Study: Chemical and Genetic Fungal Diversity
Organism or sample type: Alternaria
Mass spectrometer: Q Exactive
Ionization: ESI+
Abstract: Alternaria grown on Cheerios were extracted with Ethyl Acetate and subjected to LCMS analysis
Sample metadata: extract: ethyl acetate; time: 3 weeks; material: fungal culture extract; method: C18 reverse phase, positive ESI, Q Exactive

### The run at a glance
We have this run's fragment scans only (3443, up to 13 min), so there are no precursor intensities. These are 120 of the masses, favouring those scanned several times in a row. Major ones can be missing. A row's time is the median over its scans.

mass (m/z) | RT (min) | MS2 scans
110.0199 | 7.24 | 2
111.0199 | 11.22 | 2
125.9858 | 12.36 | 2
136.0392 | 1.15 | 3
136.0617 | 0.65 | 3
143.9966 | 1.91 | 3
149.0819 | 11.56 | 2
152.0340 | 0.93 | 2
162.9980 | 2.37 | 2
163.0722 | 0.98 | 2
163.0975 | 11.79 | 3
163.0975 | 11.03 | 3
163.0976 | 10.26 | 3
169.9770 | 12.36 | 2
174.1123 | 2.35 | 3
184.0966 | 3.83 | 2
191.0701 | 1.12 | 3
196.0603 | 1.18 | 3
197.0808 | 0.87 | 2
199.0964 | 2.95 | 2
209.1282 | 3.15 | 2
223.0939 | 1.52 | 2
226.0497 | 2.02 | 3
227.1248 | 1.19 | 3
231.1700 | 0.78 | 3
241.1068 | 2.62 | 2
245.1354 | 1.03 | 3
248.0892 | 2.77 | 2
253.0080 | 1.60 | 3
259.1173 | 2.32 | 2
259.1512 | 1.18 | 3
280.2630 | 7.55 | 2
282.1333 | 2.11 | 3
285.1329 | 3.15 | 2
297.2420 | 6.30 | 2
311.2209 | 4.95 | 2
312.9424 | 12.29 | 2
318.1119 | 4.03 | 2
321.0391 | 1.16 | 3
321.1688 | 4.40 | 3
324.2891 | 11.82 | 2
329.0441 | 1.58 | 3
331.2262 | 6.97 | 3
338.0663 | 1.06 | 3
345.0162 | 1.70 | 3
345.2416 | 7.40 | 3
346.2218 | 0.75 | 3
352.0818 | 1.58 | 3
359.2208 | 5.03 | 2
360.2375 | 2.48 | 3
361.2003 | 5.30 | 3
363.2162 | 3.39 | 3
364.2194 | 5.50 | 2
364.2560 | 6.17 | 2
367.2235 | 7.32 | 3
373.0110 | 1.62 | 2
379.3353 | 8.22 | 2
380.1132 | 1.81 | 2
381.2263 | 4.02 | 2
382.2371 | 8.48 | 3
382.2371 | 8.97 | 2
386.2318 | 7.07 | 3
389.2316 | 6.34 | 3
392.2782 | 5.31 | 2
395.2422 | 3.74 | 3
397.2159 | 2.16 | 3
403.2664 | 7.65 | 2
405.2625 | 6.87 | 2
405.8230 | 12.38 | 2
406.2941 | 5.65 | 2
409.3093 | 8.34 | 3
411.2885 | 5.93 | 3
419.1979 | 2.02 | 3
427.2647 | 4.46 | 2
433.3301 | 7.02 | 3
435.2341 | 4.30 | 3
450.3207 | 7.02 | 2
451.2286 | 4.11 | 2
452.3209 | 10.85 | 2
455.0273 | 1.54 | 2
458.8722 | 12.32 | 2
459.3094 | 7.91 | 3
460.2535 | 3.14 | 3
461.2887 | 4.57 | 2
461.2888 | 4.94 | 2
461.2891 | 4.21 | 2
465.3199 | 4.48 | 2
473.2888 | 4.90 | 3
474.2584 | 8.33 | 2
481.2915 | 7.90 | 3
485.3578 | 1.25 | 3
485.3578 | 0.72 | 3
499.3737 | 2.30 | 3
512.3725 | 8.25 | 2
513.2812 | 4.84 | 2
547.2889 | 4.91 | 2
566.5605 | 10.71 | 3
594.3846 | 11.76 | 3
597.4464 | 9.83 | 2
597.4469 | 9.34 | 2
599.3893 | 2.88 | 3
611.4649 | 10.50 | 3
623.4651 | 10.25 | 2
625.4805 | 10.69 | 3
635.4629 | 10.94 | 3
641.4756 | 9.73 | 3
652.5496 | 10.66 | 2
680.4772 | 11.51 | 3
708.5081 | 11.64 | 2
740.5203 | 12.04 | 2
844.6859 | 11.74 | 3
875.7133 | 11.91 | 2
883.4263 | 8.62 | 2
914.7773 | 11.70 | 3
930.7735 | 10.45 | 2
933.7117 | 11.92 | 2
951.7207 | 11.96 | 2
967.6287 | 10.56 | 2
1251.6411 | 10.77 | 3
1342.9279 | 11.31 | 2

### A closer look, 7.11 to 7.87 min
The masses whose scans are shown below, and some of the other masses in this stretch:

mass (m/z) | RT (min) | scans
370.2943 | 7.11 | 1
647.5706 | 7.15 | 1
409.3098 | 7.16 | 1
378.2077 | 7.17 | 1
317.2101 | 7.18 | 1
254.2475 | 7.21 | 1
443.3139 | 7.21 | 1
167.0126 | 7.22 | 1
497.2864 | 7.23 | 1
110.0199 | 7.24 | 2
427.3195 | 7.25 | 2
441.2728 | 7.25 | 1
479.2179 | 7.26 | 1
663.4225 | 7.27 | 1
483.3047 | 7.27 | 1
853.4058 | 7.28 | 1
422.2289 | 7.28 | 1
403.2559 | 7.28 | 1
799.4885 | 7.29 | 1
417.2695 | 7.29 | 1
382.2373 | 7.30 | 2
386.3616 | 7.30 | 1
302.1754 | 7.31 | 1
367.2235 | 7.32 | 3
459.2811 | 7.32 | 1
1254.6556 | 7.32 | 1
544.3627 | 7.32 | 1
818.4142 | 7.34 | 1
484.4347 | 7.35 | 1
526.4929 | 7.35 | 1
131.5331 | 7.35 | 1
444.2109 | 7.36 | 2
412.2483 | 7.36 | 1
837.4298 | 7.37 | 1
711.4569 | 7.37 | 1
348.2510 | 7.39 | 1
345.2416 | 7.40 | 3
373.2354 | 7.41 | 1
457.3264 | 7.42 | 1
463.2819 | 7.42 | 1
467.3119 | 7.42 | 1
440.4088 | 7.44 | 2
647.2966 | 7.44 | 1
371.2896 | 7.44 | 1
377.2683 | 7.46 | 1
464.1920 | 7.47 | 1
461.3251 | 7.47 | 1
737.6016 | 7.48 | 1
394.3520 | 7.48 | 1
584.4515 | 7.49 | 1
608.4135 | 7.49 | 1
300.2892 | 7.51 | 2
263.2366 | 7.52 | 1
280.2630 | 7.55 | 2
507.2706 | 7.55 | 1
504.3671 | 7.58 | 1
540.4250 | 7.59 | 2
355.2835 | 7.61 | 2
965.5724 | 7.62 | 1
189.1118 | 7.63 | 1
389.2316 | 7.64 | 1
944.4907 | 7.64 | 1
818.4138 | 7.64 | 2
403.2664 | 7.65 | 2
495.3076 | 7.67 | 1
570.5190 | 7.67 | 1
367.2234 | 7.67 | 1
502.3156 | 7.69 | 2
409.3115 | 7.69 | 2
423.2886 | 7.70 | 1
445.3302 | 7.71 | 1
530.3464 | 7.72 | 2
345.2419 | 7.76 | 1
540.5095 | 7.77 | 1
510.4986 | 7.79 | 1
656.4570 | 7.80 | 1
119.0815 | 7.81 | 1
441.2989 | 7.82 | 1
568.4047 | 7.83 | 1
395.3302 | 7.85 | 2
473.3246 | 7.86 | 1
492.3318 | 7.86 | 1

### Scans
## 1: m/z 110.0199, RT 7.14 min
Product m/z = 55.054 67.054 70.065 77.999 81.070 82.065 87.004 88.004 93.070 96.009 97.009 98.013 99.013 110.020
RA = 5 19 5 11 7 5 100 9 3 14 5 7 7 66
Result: Likely inorganic or metal-containing ion. This scan alone may not settle the call.

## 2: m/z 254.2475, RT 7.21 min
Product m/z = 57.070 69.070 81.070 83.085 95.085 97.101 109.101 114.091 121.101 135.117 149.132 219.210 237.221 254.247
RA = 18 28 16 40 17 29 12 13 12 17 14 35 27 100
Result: Ion C16H32NO+, likely [M+H]+ of C16H31NO; structure open. Class: Fatty Acyls.
Assigned peaks:
- 57.070: C4H9+
- 69.070: C5H9+
- 81.070: C6H9+
- 83.085: C6H11+
- 95.085: C7H11+
- 97.101: C7H13+
- 109.101: C8H13+
- 114.091: C6H12NO+
- 135.117: C10H15+
- 219.210: C16H27+ (loss of H2O + NH3)
- 237.221: C16H29O+ (loss of NH3)
- 254.247: C16H32NO+ (precursor)

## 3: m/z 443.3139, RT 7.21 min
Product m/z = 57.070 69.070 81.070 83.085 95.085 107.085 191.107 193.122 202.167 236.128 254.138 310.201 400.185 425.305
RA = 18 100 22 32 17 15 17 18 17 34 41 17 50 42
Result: Best ion formula, uncertain: C28H43O4+.
Assigned peaks:
- 57.070: C4H9+
- 69.070: C5H9+
- 81.070: C6H9+
- 83.085: C6H11+
- 95.085: C7H11+
- 107.085: C8H11+
- 191.107: C12H15O2+
- 193.122: C12H17O2+
- 425.305: C28H41O3+ (loss of H2O)

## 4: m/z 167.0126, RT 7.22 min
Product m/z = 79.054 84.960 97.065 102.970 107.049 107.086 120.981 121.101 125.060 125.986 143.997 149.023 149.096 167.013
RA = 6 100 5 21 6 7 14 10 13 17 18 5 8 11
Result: Likely inorganic or metal-containing ion.

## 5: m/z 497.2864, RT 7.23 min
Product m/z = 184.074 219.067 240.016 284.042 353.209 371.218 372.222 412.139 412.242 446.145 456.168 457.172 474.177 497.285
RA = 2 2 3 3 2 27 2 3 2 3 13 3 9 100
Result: Composition C28H42NaO6+; not identified further. This scan alone may not settle the call.

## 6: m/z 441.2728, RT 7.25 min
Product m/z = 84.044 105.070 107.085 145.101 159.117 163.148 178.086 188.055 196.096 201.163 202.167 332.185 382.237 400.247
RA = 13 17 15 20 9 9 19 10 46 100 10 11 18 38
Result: Best ion formula, uncertain: C26H37N2O4+. Another ion of the same compound would help confirm this.
Assigned peaks:
- 84.044: C4H6NO+
- 105.070: C8H9+
- 107.085: C8H11+
- 145.101: C11H13+
- 159.117: C12H15+
- 163.148: C12H19+
- 178.086: C10H12NO2+
- 196.096: C10H14NO3+
- 201.163: C15H21+
- 332.185: C19H26NO4+
- 382.237: C24H32NO3+ (loss of C2H5NO)
- 400.247: C24H34NO4+ (loss of C2H3N)

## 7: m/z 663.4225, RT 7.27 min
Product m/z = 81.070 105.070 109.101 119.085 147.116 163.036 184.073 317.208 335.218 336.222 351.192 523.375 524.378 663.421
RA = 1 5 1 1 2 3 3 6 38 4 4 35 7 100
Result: Best ion formula, uncertain: C39H60NaO7+. Another ion of the same compound would help confirm this.
Assigned peaks:
- 105.070: C8H9+
- 147.116: C11H15+
- 163.036: C7H8NaO3+
- 317.208: C18H30NaO3+
- 335.218: C18H32NaO4+
- 351.192: C21H28NaO3+
- 523.375: C32H52NaO4+
- 663.421: C39H60NaO7+ (precursor)

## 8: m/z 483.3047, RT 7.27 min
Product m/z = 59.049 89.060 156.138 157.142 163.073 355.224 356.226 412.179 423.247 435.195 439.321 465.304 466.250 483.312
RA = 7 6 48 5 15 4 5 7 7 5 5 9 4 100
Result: Fragments with one fitting formula: 156.138 C9H18NO+, 89.060 C4H9O2+, 59.049 C3H7O+.

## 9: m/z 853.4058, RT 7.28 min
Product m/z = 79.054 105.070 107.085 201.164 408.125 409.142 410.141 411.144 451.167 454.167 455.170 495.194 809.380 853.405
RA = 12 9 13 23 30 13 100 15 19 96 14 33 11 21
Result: Fragments with one fitting formula: 107.085 C8H11+, 105.070 C8H9+, 79.054 C6H7+.

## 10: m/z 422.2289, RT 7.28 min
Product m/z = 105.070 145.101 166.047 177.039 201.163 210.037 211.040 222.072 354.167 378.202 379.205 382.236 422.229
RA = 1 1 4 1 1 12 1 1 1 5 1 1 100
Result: Best ion formula, uncertain: C24H33NNaO4+.

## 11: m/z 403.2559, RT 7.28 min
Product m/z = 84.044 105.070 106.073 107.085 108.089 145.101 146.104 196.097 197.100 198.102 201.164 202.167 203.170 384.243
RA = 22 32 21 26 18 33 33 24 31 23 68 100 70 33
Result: Fragments with one fitting formula: 145.101 C11H13+, 107.085 C8H11+, 105.070 C8H9+, 84.044 C4H6NO+. Often a marker: 84.044 (glutamate or glutamine fragment); isomers are possible.

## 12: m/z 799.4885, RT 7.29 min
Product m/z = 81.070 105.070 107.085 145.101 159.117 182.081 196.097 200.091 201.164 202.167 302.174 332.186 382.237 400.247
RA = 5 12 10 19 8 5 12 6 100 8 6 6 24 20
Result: Best ion formula, uncertain: C48H67N2O8+.
Assigned peaks:
- 81.070: C6H9+
- 105.070: C8H9+
- 107.085: C8H11+
- 145.101: C11H13+
- 159.117: C12H15+
- 182.081: C9H12NO3+
- 196.097: C10H14NO3+
- 200.091: C9H14NO4+
- 201.164: C15H21+
- 302.174: C18H24NO3+
- 332.186: C19H26NO4+
- 382.237: C24H32NO3+
- 400.247: C24H34NO4+

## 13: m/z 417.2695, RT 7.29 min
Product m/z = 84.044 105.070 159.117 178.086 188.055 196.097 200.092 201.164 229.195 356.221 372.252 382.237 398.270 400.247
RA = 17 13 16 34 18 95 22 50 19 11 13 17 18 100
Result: Fragments with one fitting formula: 159.117 C12H15+, 105.070 C8H9+, 84.044 C4H6NO+. Often a marker: 84.044 (glutamate or glutamine fragment); isomers are possible.

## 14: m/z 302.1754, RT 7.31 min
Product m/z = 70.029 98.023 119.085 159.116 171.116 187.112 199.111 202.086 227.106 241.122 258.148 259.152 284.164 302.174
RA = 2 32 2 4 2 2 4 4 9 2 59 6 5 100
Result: Ion C18H24NO3+, likely [M+H]+ of C18H23NO3; structure open.
Assigned peaks:
- 70.029: C3H4NO+
- 98.023: C4H4NO2+
- 159.116: C12H15+
- 199.111: C14H15O+
- 202.086: C12H12NO2+
- 227.106: C15H15O2+ (loss of C3H9NO)
- 258.148: C16H20NO2+ (loss of C2H4O)
- 284.164: C18H22NO2+ (loss of H2O)
- 302.174: C18H24NO3+ (precursor)

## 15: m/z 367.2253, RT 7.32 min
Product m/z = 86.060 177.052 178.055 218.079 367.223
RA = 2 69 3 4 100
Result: Best ion formula, uncertain: C22H32NaO3+. Class: Prenol lipids.
Possible structures for C22H32O3 [M+Na]+ (probability):
- Tricycloalternarene 4a, COC1CCC(=O)C2=C1OC1(C)CC=C(C(C)CCC=C(C)C)C1C2: 0.19
- Tricycloalternarene 4b, COC1CCC2=C(CC3C(C(C)CCC=C(C)C)=CCC3(C)O2)C1=O: 0.16
- none of these: 0.65
Assigned peaks:
- 177.052: C8H10NaO3+
- 367.223: C22H32NaO3+ (precursor)

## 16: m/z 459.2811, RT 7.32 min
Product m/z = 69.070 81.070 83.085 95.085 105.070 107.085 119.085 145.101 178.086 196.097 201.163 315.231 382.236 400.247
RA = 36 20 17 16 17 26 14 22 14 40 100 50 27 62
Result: Fragments with one fitting formula: 145.101 C11H13+, 119.085 C9H11+, 107.085 C8H11+, 105.070 C8H9+, 95.085 C7H11+, 83.085 C6H11+, 81.070 C6H9+, 69.070 C5H9+.

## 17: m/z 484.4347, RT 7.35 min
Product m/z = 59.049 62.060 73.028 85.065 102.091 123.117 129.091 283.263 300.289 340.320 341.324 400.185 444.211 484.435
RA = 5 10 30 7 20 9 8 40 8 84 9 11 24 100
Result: Best ion formula, uncertain: C29H58NO4+.
Assigned peaks:
- 59.049: C3H7O+
- 62.060: C2H8NO+
- 73.028: C3H5O2+
- 85.065: C5H9O+
- 102.091: C5H12NO+
- 123.117: C9H15+
- 129.091: C7H13O2+
- 283.263: C18H35O2+
- 300.289: C18H38NO2+
- 340.320: C21H42NO2+
- 484.435: C29H58NO4+ (precursor)

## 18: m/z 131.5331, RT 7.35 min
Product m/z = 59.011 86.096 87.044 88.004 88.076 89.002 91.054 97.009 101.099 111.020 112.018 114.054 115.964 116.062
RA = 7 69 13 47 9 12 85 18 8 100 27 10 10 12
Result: No confident match or formula.

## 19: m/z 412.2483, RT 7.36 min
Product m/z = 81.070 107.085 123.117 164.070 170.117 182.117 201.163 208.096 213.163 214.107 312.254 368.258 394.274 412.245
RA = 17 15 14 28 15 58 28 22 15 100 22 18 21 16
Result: Best ion formula, uncertain: C25H34NO4+.
Assigned peaks:
- 81.070: C6H9+
- 107.085: C8H11+
- 123.117: C9H15+
- 164.070: C9H10NO2+
- 170.117: C9H16NO2+
- 182.117: C10H16NO2+
- 201.163: C15H21+
- 208.096: C11H14NO3+
- 213.163: C16H21+
- 214.107: C10H16NO4+
- 368.258: C24H34NO2+ (loss of CO2)
- 412.245: C25H34NO4+ (precursor)

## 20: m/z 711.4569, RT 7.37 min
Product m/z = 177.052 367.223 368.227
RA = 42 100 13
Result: Best ion formula, uncertain: C44H64NaO6+. Class: Prenol lipids.
Assigned peaks:
- 177.052: C8H10NaO3+
- 367.223: C22H32NaO3+

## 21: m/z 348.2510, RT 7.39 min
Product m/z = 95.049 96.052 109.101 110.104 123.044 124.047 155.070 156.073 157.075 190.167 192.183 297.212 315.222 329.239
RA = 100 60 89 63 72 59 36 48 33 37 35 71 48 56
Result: Fragments with one fitting formula: 155.070 C8H11O3+, 123.044 C7H7O2+, 109.101 C8H13+, 95.049 C6H7O+.

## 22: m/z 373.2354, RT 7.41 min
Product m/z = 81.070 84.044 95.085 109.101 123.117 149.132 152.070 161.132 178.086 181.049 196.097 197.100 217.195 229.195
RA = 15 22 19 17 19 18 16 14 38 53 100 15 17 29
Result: Ion C23H33O4+, likely [M+H]+ of C23H32O4; structure open. This scan alone may not settle the call.
Assigned peaks:
- 81.070: C6H9+
- 95.085: C7H11+
- 109.101: C8H13+
- 123.117: C9H15+
- 149.132: C11H17+
- 161.132: C12H17+
- 181.049: C9H9O4+
- 217.195: C16H25+
- 229.195: C17H25+

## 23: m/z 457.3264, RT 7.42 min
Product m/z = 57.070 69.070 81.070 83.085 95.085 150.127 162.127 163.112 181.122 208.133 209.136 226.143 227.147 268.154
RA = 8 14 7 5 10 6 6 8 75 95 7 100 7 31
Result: Best ion formula, uncertain: C24H45N2O6+.
Assigned peaks:
- 57.070: C4H9+
- 69.070: C5H9+
- 81.070: C6H9+
- 83.085: C6H11+
- 95.085: C7H11+
- 150.127: C10H16N+
- 162.127: C11H16N+
- 163.112: C11H15O+
- 181.122: C11H17O2+
- 208.133: C12H18NO2+
- 226.143: C12H20NO3+
- 268.154: C14H22NO4+

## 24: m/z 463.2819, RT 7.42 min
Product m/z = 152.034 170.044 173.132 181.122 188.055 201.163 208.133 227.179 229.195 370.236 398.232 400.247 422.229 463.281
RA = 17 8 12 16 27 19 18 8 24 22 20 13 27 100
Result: Best ion formula, uncertain: C28H40NaO4+. Another ion of the same compound would help confirm this.

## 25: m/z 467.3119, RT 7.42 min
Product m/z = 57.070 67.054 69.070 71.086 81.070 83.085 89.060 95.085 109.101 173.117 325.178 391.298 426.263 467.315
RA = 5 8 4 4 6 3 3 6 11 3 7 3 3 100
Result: Best ion formula, uncertain: C28H44NaO4+.
Possible structures for C28H44O4 [M+Na]+ (probability):
- 3beta,5alpha,9alpha-trihydroxyergosta-7,22-dien-6-one, CC(C)C(C)C=CC(C)C1CCC2C3=CC(=O)C4(O)CC(O)CCC4(C)C3(O)CCC21C: 0.11
- none of these: 0.89
Assigned peaks:
- 57.070: C4H9+
- 67.054: C5H7+
- 69.070: C5H9+
- 71.086: C5H11+
- 81.070: C6H9+
- 83.085: C6H11+
- 95.085: C7H11+
- 109.101: C8H13+
- 173.117: C9H17O3+
- 325.178: C19H26NaO3+
- 391.298: C28H39O+
- 467.315: C28H44NaO4+ (precursor)

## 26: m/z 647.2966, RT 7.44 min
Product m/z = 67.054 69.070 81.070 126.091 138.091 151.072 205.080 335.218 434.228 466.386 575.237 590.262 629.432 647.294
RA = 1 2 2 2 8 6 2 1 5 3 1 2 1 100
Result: Best ion formula, uncertain: C39H44NaO7+.
Possible structures for C39H44O7 [M+Na]+ (probability):
- CC(C)(c1ccc(OCC(O)COc2ccc(C(C)(C)c3ccc(OCC4CO4)cc3)cc2)cc1)c1ccc(OCC2CO2)cc1: 0.32
- C=C(C)CCC(=C)Cc1ccc(-c2ccc(O)c3c2CC2(C)CC4(C)C(C(C)C)C(=O)C(C(C)=O)C(=O)C4(O)C(=O)C2C3=O)cc1: 0.03
- none of these: 0.65
Assigned peaks:
- 67.054: C5H7+
- 69.070: C5H9+
- 81.070: C6H9+
- 151.072: C7H12NaO2+
- 335.218: C18H32NaO4+
- 590.262: C36H39NaO6+•
- 647.294: C39H44NaO7+ (precursor)

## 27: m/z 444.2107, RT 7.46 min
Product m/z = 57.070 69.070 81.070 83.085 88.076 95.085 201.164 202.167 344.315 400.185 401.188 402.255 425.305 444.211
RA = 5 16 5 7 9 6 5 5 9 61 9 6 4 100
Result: Fragments with one fitting formula: 95.085 C7H11+, 88.076 C4H10NO+, 83.085 C6H11+, 81.070 C6H9+, 69.070 C5H9+, 57.070 C4H9+.

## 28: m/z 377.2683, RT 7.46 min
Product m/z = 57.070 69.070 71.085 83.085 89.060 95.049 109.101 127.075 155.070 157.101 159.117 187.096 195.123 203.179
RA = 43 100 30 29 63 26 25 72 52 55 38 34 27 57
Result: Ion C23H37O4+, likely [M+H]+ of C23H36O4; structure open.
Assigned peaks:
- 57.070: C4H9+
- 69.070: C5H9+
- 71.085: C5H11+
- 83.085: C6H11+
- 95.049: C6H7O+
- 109.101: C8H13+
- 127.075: C7H11O2+
- 155.070: C8H11O3+
- 157.101: C12H13+
- 159.117: C12H15+
- 187.096: C9H15O4+
- 203.179: C15H23+

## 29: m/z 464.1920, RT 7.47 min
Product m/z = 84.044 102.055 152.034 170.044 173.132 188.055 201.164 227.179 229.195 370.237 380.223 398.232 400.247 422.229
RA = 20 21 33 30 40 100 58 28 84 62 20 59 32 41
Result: Fragments with one fitting formula: 173.132 C13H17+, 170.044 C7H8NO4+, 102.055 C4H8NO2+, 84.044 C4H6NO+. Often a marker: 84.044 (glutamate or glutamine fragment); isomers are possible.

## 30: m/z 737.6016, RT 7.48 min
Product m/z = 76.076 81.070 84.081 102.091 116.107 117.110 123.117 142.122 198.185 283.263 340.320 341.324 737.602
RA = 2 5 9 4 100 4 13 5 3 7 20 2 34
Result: Tentative formulas, best first: C43H81N2O7+ 0.77. Under C43H81N2O7+: assigned product ions: 340.320 C21H42NO2+, 283.263 C18H35O2+, 142.122 C8H16NO+, 123.117 C9H15+, 116.107 C6H14NO+, 84.081 C5H10N+, 81.070 C6H9+.

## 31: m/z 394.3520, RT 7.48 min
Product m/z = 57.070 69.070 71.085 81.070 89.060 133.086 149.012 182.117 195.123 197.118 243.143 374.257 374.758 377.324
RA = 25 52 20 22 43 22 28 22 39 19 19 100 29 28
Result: Ion C21H48NO5+, likely [M+NH4]+ of C21H44O5; structure open. Class: Organooxygen compounds. This scan alone may not settle the call.
Possible structures for C21H44O5 [M+NH4]+ (probability):
- 2-[2-[2-(2-tridecoxyethoxy)ethoxy]ethoxy]ethanol, CCCCCCCCCCCCCOCCOCCOCCOCCO: 0.12
- 2-[2-[2-(2-tridecan-7-yloxyethoxy)ethoxy]ethoxy]ethanol, CCCCCCC(CCCCCC)OCCOCCOCCOCCO: 0.06
- CCCCCCCCCCCC(C)OCCOCCOCCOCCO (in silico): 0.04
- none of these: 0.78
Assigned peaks:
- 57.070: C4H9+
- 69.070: C5H9+
- 71.085: C5H11+
- 81.070: C6H9+
- 195.123: C8H19O5+
- 377.324: C21H45O5+ (loss of NH3)

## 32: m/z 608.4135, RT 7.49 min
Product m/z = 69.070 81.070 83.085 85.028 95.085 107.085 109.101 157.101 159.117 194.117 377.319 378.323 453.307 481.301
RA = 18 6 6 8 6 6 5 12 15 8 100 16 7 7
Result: Ion C34H58NO8+, likely [M+NH4]+ of C34H54O8; structure open. Some main peaks are unassigned, so the spectrum may be mixed.

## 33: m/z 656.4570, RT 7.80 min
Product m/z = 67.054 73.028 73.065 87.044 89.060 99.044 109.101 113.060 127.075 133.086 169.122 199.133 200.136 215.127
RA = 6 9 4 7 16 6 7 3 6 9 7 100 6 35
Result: Ion C32H66NO12+, likely [M+NH4]+ of C32H62O12; structure open.
Assigned peaks:
- 67.054: C5H7+
- 73.028: C3H5O2+
- 87.044: C4H7O2+
- 89.060: C4H9O2+
- 99.044: C5H7O2+
- 109.101: C8H13+
- 127.075: C7H11O2+
- 133.086: C6H13O3+
- 169.122: C10H17O2+
- 199.133: C11H19O3+
- 215.127: C11H19O4+

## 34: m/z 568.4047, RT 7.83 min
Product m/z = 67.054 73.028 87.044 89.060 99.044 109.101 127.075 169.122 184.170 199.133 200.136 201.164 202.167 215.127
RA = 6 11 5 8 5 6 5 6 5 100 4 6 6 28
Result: Tentative formulas, best first: C28H58NO10+ 0.68. The first would be C28H54O10 as [M+NH4]+. Under C28H58NO10+: fragments: 215.127 C11H19O4+, 201.164 C15H21+, 199.133 C11H19O3+, 184.170 C11H22NO+, 169.122 C10H17O2+, 127.075 C7H11O2+, 109.101 C8H13+, 99.044 C5H7O2+, 89.060 C4H9O2+, 87.044 C4H7O2+, 73.028 C3H5O2+, 67.054 C5H7+.

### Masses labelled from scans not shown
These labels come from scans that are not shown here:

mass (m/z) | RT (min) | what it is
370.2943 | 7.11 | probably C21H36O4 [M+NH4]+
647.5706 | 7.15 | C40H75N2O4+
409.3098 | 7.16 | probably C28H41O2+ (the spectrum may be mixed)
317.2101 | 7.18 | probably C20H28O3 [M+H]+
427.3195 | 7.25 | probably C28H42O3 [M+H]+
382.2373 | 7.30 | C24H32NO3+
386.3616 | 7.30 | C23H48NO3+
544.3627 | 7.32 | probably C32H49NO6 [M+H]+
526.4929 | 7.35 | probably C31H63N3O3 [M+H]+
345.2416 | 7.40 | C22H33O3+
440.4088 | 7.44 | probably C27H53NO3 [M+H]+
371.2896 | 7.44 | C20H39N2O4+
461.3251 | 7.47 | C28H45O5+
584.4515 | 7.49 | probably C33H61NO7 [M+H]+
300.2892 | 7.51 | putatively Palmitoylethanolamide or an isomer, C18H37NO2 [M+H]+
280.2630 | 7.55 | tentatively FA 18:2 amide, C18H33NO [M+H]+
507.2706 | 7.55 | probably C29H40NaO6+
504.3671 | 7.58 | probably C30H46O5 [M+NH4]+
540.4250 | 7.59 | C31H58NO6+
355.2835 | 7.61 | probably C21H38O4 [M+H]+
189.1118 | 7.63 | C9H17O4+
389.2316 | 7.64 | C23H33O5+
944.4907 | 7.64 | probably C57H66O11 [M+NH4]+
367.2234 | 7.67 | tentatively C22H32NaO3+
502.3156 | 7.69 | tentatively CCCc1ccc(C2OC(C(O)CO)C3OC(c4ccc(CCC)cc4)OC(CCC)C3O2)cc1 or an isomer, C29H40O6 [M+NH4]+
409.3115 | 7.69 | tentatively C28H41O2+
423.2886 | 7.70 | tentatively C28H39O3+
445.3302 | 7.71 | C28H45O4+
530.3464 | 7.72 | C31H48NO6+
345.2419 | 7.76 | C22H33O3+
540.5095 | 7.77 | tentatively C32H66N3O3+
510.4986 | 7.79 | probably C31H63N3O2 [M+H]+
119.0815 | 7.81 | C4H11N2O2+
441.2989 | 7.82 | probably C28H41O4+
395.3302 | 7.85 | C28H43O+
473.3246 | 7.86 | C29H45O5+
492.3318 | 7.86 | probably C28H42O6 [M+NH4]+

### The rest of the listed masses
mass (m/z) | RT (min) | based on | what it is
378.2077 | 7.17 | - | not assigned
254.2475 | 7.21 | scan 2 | probably C16H31NO [M+H]+
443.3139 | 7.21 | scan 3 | tentatively C28H43O4+
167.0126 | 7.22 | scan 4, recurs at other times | probably an inorganic or metal-containing ion (perhaps background, or a peak's tail)
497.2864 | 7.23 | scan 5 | probably C28H42NaO6+
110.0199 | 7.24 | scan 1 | probably an inorganic or metal-containing ion
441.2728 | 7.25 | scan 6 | tentatively C26H37N2O4+
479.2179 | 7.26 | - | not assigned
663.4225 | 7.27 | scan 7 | tentatively C39H60NaO7+
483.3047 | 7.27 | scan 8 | not assigned
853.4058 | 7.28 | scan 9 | not assigned
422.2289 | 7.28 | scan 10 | tentatively C24H33NNaO4+
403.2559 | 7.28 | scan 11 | not assigned
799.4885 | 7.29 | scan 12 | tentatively C48H67N2O8+
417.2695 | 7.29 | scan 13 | not assigned
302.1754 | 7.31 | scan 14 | probably C18H23NO3 [M+H]+
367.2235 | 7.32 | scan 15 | tentatively C22H32NaO3+
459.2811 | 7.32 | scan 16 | not assigned
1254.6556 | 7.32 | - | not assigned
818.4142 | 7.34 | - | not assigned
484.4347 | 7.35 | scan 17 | tentatively C29H58NO4+
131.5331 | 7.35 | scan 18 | not assigned
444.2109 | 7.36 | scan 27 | not assigned
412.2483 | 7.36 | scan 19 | tentatively C25H34NO4+
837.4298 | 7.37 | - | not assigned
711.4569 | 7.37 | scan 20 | tentatively C44H64NaO6+
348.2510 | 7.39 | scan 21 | not assigned
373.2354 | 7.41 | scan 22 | probably C23H32O4 [M+H]+
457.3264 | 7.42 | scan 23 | tentatively C24H45N2O6+
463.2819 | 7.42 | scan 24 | tentatively C28H40NaO4+
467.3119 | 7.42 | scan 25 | tentatively C28H44NaO4+
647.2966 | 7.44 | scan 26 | tentatively C39H44NaO7+
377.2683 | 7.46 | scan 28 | probably C23H36O4 [M+H]+
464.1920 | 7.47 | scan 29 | not assigned
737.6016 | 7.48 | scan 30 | not assigned
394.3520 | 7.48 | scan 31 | probably C21H44O5 [M+NH4]+
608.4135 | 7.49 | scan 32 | probably C34H54O8 [M+NH4]+ (the spectrum may be mixed)
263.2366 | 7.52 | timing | probably [M+H-NH3]+ of the molecule that gives 280.2630 (tentatively FA 18:2 amide)
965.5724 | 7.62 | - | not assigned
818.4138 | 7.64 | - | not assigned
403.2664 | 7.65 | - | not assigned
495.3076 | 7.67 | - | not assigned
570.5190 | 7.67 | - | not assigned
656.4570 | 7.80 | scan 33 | probably C32H62O12 [M+NH4]+
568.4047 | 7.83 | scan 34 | not assigned

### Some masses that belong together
- At 7.55 min, 2 masses probably come from one molecule, tentatively FA 18:2 amide (C18H33NO): 280.2630 [M+H]+ and 263.2366 [M+H-NH3]+.